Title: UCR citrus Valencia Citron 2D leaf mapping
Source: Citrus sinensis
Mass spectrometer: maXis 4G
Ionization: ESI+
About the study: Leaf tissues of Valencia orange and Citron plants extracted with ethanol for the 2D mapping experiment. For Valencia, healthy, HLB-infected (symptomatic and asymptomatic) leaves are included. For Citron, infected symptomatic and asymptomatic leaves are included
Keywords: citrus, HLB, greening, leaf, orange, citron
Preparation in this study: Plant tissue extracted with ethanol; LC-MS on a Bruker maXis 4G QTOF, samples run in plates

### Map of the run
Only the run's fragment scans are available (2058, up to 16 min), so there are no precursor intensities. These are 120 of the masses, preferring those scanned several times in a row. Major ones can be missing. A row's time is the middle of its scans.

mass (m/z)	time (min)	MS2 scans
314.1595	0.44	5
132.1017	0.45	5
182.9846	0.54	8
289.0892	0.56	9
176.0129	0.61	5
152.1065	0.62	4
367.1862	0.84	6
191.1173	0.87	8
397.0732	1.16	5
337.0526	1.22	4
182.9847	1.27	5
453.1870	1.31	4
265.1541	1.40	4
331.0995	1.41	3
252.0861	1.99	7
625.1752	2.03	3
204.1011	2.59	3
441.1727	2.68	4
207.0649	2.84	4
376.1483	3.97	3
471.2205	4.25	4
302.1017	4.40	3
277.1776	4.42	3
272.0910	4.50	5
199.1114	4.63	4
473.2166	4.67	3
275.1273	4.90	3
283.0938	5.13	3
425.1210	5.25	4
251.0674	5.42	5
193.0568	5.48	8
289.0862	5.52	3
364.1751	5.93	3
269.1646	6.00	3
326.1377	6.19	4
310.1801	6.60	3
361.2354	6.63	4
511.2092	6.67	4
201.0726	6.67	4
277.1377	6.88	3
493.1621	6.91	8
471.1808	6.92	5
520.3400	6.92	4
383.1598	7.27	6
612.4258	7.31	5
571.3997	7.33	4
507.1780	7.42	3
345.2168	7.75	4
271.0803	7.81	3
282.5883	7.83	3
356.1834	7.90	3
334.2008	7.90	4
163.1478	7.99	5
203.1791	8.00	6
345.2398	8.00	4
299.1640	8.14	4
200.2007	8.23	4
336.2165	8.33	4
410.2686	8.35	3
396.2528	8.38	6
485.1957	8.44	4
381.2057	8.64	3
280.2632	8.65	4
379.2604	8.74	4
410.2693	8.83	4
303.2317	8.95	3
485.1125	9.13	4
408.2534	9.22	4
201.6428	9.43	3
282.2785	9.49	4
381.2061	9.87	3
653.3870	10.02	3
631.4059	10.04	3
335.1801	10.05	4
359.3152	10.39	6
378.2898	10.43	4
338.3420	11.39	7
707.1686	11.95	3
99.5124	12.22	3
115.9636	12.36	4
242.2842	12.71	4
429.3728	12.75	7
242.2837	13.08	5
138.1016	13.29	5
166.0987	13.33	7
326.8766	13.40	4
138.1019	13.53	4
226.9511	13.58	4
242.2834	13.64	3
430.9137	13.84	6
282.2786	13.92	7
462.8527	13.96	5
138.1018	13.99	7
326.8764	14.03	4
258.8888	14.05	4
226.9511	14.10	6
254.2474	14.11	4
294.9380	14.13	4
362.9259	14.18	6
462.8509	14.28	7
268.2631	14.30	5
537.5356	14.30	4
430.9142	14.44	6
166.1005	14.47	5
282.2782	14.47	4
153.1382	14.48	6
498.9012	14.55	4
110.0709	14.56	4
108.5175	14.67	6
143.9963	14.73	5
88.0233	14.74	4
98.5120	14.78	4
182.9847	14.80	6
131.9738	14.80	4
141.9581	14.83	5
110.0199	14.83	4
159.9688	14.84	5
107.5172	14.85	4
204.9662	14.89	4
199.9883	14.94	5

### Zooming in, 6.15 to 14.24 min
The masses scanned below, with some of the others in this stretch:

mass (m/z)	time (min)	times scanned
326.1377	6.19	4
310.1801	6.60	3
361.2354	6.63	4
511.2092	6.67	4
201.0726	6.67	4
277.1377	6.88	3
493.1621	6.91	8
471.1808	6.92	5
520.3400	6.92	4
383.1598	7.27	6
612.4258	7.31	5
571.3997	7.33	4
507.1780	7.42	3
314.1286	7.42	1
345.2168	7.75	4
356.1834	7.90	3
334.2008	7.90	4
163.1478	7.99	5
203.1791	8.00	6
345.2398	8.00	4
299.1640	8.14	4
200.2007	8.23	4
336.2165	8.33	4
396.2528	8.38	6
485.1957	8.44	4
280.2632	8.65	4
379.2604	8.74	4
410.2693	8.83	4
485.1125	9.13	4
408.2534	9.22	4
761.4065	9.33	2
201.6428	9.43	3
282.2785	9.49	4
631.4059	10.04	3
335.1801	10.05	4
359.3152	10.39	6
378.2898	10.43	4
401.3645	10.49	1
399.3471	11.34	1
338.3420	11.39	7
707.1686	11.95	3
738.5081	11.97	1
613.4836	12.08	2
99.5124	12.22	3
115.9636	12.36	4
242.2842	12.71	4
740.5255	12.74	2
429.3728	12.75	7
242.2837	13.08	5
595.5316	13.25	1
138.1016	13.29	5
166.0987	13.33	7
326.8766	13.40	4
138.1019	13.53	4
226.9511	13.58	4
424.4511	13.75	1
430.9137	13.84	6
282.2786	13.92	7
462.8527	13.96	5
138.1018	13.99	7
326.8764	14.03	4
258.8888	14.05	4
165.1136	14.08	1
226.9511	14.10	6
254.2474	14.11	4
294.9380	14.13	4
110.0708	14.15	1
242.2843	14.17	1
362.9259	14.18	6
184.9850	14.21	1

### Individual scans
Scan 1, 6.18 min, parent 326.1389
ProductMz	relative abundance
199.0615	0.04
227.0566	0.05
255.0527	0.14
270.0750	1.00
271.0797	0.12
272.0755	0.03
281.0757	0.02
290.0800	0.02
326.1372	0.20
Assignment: Composition C19H20NO4+; not identified further.
Structure candidates for C19H19NO4 [M+H]+, most likely first: Junosine, CC(C)=CCc1c(O)cc2c(c1O)c(=O)c1cccc(O)c1n2C: 0.22; Buxifoliadine C, COc1cc2[nH]c3c(O)cccc3c(=O)c2c(O)c1CC=C(C)C: 0.10; Glycocitrine-I, CC(C)=CCc1c(O)cc(O)c2c(=O)c3cccc(O)c3n(C)c12: 0.06; other: 0.62
Peak assignments: 326.1372 = C19H20NO4+ (precursor); 270.0750 = C15H12NO4+ (C4H8 lost); 255.0527 = C14H9NO4+•

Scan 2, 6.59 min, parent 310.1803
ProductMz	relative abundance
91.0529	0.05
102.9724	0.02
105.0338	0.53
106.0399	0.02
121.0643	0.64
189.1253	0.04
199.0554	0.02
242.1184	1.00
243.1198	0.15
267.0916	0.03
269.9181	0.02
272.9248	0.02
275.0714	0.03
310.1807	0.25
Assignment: Composition C20H24NO2+; not identified further.
Peak assignments: 310.1807 = C20H24NO2+ (precursor); 242.1184 = C15H16NO2+ (C5H8 lost); 121.0643 = C8H9O+; 105.0338 = C7H5O+

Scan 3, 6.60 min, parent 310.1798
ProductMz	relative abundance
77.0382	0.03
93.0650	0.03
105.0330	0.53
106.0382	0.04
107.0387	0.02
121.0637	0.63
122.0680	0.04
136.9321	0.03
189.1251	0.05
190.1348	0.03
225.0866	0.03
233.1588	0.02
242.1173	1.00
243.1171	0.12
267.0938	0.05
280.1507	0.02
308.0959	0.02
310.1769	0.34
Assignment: Composition C20H24NO2+; not identified further.
Peak assignments: 310.1769 = C20H24NO2+ (precursor); 243.1171 = C19H15+; 242.1173 = C15H16NO2+ (C5H8 lost); 121.0637 = C8H9O+; 105.0330 = C7H5O+

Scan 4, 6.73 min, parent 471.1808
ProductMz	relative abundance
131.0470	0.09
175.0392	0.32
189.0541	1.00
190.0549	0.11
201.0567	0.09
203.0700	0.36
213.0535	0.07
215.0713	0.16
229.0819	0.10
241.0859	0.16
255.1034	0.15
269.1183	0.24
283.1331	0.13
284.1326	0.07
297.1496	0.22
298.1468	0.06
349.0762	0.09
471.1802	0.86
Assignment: Ion C29H27O6+, likely [M+H]+ of C29H26O6; structure open. Likely class: Coumarins and derivatives.
Peak assignments: 471.1802 = C29H27O6+ (precursor); 297.1496 = C19H21O3+; 283.1331 = C18H19O3+; 269.1183 = C17H17O3+; 241.0859 = C15H13O3+; 213.0535 = C13H9O3+; 203.0700 = C12H11O3+; 189.0541 = C11H9O3+; 175.0392 = C10H7O3+

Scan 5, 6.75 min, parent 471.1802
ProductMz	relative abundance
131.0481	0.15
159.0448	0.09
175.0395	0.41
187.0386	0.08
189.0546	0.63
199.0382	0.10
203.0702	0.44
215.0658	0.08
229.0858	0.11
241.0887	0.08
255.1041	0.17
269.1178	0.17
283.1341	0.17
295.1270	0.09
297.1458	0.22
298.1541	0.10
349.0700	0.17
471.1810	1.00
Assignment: Ion C29H27O6+, likely [M+H]+ of C29H26O6; structure open.
Peak assignments: 471.1810 = C29H27O6+ (precursor); 349.0700 = C20H13O6+; 269.1178 = C17H17O3+; 229.0858 = C14H13O3+; 203.0702 = C12H11O3+; 199.0382 = C12H7O3+; 189.0546 = C11H9O3+; 187.0386 = C11H7O3+; 175.0395 = C10H7O3+; 131.0481 = C9H7O+

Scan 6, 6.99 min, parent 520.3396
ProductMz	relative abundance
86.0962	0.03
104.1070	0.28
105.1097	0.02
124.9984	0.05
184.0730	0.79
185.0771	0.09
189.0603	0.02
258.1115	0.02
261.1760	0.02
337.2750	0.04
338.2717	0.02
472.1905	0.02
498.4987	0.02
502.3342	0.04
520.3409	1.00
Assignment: lysophosphatidylcholine; LPC 18:2; C26H50NO7P; [M+H]+.
Peak assignments: 520.3409 = C26H51NO7P+ (precursor); 184.0730 = C5H15NO4P+; 104.1070 = C5H14NO+; 86.0962 = C5H12N+

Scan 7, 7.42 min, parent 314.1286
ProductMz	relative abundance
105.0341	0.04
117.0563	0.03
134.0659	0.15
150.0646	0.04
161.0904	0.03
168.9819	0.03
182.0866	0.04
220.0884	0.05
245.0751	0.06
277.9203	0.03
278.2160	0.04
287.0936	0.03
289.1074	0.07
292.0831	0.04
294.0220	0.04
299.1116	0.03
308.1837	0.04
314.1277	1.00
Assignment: Mass differences fit C5H8O4 to 182.0866, C6H12O6 to 134.0659.

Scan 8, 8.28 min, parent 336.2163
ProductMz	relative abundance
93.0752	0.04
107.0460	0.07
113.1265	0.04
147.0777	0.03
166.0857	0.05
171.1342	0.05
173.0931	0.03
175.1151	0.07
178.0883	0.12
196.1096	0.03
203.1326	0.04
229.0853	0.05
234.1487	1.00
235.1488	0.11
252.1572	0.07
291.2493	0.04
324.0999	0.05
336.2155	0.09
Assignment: Ion C19H30NO4+, likely [M+H]+ of C19H29NO4; structure open. This scan alone may not settle the call.
Structure candidates for C19H29NO4 [M+H]+, most likely first: CC(C)CC(NC(Cc1ccccc1)C(=O)OC(C)(C)C)C(=O)O: 0.13; other: 0.87
Peak assignments: 336.2155 = C19H30NO4+ (precursor); 235.1488 = C18H19+; 234.1487 = C14H20NO2+; 166.0857 = C9H12NO2+

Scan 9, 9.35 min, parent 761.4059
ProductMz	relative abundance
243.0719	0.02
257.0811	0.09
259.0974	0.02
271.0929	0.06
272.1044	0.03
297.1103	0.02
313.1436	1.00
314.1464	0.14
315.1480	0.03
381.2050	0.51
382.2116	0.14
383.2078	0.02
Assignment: Composition C48H57O8+; not identified further.
Peak assignments: 382.2116 = C24H30O4+•; 381.2050 = C24H29O4+; 313.1436 = C19H21O4+; 257.0811 = C15H13O4+

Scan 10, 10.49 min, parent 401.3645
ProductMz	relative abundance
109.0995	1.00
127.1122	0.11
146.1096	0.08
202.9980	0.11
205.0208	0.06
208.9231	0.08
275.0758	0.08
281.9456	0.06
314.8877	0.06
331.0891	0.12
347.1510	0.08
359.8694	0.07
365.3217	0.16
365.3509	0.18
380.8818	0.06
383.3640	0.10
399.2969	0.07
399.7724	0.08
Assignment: Best ion formula, uncertain: C24H49O4+. This scan alone may not settle the call. Some main peaks are unassigned, so the spectrum may be mixed.

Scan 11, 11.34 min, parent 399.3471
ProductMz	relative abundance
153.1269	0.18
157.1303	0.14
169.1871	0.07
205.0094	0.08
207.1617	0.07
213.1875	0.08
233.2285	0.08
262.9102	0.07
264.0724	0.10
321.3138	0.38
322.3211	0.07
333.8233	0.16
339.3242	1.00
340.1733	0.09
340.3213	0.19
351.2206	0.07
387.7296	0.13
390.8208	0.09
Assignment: Composition C24H47O4+; not identified further.
Structure candidates for C24H46O4 [M+H]+, most likely first: Dilauroyl peroxide, CCCCCCCCCCCC(=O)OOC(=O)CCCCCCCCCCC: 0.07; 22-acetyloxydocosanoic acid, CC(=O)OCCCCCCCCCCCCCCCCCCCCCC(=O)O: 0.03; other: 0.90
Peak assignments: 339.3242 = C22H43O2+ (C2H4O2 lost); 321.3138 = C22H41O+ (C2H6O3 lost); 153.1269 = C10H17O+

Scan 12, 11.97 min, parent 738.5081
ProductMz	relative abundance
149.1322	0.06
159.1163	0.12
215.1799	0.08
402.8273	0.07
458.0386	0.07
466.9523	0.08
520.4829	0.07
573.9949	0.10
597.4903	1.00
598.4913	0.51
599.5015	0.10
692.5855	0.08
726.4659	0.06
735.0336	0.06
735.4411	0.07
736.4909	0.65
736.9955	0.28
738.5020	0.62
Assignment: PE 36:5, C41H72NO8P, [M+H]+; phosphatidylethanolamine by its class-specific fragments.
Peak assignments: 738.5020 = C41H73NO8P+ (precursor); 599.5015 = C39H67O4+; 598.4913 = C39H66O4+•; 520.4829 = C30H67NO3P+; 215.1799 = C16H23+; 159.1163 = C12H15+; 149.1322 = C11H17+

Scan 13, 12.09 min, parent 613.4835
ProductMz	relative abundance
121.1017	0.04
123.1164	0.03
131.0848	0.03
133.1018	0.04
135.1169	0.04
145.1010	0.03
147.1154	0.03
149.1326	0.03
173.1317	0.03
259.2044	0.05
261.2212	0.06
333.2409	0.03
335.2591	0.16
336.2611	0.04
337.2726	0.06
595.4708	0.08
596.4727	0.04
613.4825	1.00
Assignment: Composition C39H65O5+; not identified further. Likely class: Glycerolipids.
Peak assignments: 613.4825 = C39H65O5+ (precursor); 595.4708 = C39H63O4+ (H2O lost); 337.2726 = C21H37O3+; 335.2591 = C21H35O3+; 333.2409 = C21H33O3+; 261.2212 = C18H29O+; 259.2044 = C18H27O+; 173.1317 = C13H17+; 149.1326 = C11H17+; 145.1010 = C11H13+; 135.1169 = C10H15+; 133.1018 = C10H13+; 131.0848 = C10H11+; 123.1164 = C9H15+; 121.1017 = C9H13+

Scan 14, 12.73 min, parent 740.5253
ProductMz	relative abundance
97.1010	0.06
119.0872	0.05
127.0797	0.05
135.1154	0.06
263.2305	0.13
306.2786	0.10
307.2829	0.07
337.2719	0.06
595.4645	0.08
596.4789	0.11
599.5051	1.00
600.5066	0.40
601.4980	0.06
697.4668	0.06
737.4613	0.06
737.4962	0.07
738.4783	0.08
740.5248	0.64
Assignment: Fragments are those of a phosphatidylethanolamine. Mass fits PE 36:4, C41H74NO8P, as [M+H]+.
Peak assignments: 740.5248 = C41H75NO8P+ (precursor); 599.5051 = C39H67O4+; 596.4789 = C35H67NO4P+; 337.2719 = C21H37O3+; 306.2786 = C20H36NO+; 97.1010 = C7H13+

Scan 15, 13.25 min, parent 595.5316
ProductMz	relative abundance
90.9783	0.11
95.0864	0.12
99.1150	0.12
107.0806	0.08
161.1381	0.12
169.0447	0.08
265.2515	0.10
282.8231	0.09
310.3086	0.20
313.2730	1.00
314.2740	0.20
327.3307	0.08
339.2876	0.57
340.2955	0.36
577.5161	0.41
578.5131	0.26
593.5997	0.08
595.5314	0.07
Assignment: Ion C37H71O5+, likely [M+H]+ of C37H70O5; structure open.
Peak assignments: 595.5314 = C37H71O5+ (precursor); 577.5161 = C37H69O4+ (H2O lost); 339.2876 = C21H39O3+; 313.2730 = C19H37O3+; 265.2515 = C18H33O+

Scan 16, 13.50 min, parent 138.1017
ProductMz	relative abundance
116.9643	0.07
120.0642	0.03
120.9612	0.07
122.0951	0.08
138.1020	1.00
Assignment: Best ion formula, uncertain: C7H12N3+. This scan alone may not settle the call.

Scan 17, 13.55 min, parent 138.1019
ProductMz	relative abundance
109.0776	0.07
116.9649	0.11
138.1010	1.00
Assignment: Best ion formula, uncertain: C7H12N3+. This scan alone may not settle the call.

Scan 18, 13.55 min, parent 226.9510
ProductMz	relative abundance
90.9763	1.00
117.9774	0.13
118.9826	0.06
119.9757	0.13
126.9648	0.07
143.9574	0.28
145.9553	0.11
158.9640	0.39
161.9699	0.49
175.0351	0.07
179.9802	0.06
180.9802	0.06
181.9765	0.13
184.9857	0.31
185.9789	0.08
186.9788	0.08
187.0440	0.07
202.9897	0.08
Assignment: Likely salt cluster ion. This scan alone may not settle the call.

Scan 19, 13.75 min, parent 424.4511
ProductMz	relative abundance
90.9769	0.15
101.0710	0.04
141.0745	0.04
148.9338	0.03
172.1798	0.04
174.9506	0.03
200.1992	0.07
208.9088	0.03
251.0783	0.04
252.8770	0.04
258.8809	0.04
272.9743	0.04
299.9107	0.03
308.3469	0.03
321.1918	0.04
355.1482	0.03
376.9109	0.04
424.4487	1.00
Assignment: Small ions: 172.1798 C9H22N3+, 101.0710 C4H9N2O+.

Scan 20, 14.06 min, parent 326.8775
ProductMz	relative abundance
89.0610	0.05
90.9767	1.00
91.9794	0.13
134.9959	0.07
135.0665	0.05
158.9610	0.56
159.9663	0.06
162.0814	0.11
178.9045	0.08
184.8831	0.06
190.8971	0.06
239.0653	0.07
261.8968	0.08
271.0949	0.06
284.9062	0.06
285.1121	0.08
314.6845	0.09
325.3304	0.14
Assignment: Likely inorganic or metal-containing ion.

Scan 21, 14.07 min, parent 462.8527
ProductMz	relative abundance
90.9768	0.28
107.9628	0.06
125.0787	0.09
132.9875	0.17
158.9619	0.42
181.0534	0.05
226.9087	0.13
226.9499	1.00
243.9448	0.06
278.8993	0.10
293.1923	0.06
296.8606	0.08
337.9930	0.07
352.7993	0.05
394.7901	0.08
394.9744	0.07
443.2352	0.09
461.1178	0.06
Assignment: Likely inorganic or metal-containing ion.

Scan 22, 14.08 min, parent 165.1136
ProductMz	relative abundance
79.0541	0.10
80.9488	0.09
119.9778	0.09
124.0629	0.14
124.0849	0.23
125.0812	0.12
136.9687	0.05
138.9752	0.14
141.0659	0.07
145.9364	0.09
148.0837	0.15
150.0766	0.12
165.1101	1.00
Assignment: Small ions: 125.0812 C5H9N4+.

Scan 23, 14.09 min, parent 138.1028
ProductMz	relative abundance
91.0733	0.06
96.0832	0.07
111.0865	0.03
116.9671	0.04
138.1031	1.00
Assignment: Best ion formula, uncertain: C7H12N3+.

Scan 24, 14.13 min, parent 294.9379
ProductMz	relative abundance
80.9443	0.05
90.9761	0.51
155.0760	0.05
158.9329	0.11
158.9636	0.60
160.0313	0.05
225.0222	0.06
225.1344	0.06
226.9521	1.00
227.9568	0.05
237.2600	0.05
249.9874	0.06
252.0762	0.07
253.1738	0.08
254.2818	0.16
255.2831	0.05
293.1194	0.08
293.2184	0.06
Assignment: Likely salt cluster ion.

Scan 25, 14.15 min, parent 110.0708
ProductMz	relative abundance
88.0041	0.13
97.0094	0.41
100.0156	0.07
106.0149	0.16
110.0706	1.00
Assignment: Ion C5H8N3+, likely [M+H]+ of C5H7N3; structure open.

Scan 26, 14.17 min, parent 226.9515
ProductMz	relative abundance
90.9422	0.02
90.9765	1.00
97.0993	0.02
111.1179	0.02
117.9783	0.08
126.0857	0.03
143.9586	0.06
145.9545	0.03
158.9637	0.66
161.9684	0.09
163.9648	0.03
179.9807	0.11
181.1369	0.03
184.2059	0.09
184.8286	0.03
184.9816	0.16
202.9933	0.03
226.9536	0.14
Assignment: Likely salt cluster ion.

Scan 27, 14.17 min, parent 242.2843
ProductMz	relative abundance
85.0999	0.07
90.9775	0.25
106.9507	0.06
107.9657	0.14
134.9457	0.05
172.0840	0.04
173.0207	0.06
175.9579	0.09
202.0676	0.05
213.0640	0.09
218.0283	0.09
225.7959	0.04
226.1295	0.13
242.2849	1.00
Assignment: Best ion formula, uncertain: C16H36N+.

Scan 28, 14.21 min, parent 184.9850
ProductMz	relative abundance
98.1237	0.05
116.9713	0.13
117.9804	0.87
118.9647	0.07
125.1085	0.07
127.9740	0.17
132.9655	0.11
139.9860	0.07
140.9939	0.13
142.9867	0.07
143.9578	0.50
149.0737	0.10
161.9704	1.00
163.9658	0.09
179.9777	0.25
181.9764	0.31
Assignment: Likely inorganic or metal-containing ion.

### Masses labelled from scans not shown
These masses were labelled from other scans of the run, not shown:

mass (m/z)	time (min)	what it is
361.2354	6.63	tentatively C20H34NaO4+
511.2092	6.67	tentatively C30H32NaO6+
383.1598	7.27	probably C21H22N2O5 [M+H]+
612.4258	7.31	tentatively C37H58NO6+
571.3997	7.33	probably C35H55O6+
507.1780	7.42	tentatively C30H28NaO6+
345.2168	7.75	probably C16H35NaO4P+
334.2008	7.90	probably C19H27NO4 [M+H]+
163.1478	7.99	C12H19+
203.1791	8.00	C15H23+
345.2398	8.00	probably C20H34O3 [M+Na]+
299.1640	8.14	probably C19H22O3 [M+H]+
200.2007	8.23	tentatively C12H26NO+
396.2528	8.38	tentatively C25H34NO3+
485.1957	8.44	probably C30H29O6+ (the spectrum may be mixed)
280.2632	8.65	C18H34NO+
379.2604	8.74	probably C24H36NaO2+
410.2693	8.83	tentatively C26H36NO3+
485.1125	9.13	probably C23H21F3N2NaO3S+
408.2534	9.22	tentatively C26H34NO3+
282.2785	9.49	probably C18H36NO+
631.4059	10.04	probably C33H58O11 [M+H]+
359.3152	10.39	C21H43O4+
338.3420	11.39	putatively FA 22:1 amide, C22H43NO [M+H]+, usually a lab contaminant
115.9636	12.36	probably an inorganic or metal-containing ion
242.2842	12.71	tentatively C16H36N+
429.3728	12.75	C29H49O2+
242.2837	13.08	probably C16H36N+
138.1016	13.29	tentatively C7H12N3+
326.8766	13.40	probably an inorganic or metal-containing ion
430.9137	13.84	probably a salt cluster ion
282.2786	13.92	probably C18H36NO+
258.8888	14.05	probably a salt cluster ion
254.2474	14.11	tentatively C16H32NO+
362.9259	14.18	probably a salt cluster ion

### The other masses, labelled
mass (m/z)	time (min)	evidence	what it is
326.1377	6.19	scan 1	C19H20NO4+
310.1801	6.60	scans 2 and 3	C20H24NO2+
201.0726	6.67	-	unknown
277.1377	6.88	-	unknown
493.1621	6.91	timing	probably [M+Na]+ of the molecule that gives 471.1808 (C29H26O6)
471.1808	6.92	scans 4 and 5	probably C29H26O6 [M+H]+
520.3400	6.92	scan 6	LPC 18:2, C26H50NO7P [M+H]+
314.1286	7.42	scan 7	unknown
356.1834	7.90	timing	probably [M+Na]+ of the molecule that gives 334.2008 (C19H27NO4)
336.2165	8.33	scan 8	probably C19H29NO4 [M+H]+
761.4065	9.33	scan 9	C48H57O8+
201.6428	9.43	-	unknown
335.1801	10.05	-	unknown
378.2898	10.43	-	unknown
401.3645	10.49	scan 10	tentatively C24H49O4+ (the spectrum may be mixed)
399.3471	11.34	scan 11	C24H47O4+
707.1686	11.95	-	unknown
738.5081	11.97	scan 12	PE 36:5, C41H72NO8P [M+H]+
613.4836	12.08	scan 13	C39H65O5+
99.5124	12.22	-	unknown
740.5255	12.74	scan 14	PE 36:4, C41H74NO8P [M+H]+
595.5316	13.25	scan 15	probably C37H70O5 [M+H]+
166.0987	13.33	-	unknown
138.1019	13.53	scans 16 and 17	tentatively C7H12N3+
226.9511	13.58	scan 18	probably a salt cluster ion
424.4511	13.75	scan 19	unknown
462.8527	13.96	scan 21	probably an inorganic or metal-containing ion
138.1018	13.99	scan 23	tentatively C7H12N3+
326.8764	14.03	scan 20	probably an inorganic or metal-containing ion
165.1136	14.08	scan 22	unknown
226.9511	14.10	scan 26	probably a salt cluster ion
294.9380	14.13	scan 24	probably a salt cluster ion
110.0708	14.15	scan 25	probably C5H7N3 [M+H]+
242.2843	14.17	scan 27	tentatively C16H36N+
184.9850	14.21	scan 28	probably an inorganic or metal-containing ion

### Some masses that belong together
- At 6.92 min, 2 masses probably come from one molecule, C29H26O6: 471.1808 [M+H]+ and 493.1621 [M+Na]+.
- At 7.90 min, 2 masses probably come from one molecule, C19H27NO4: 334.2008 [M+H]+ and 356.1834 [M+Na]+.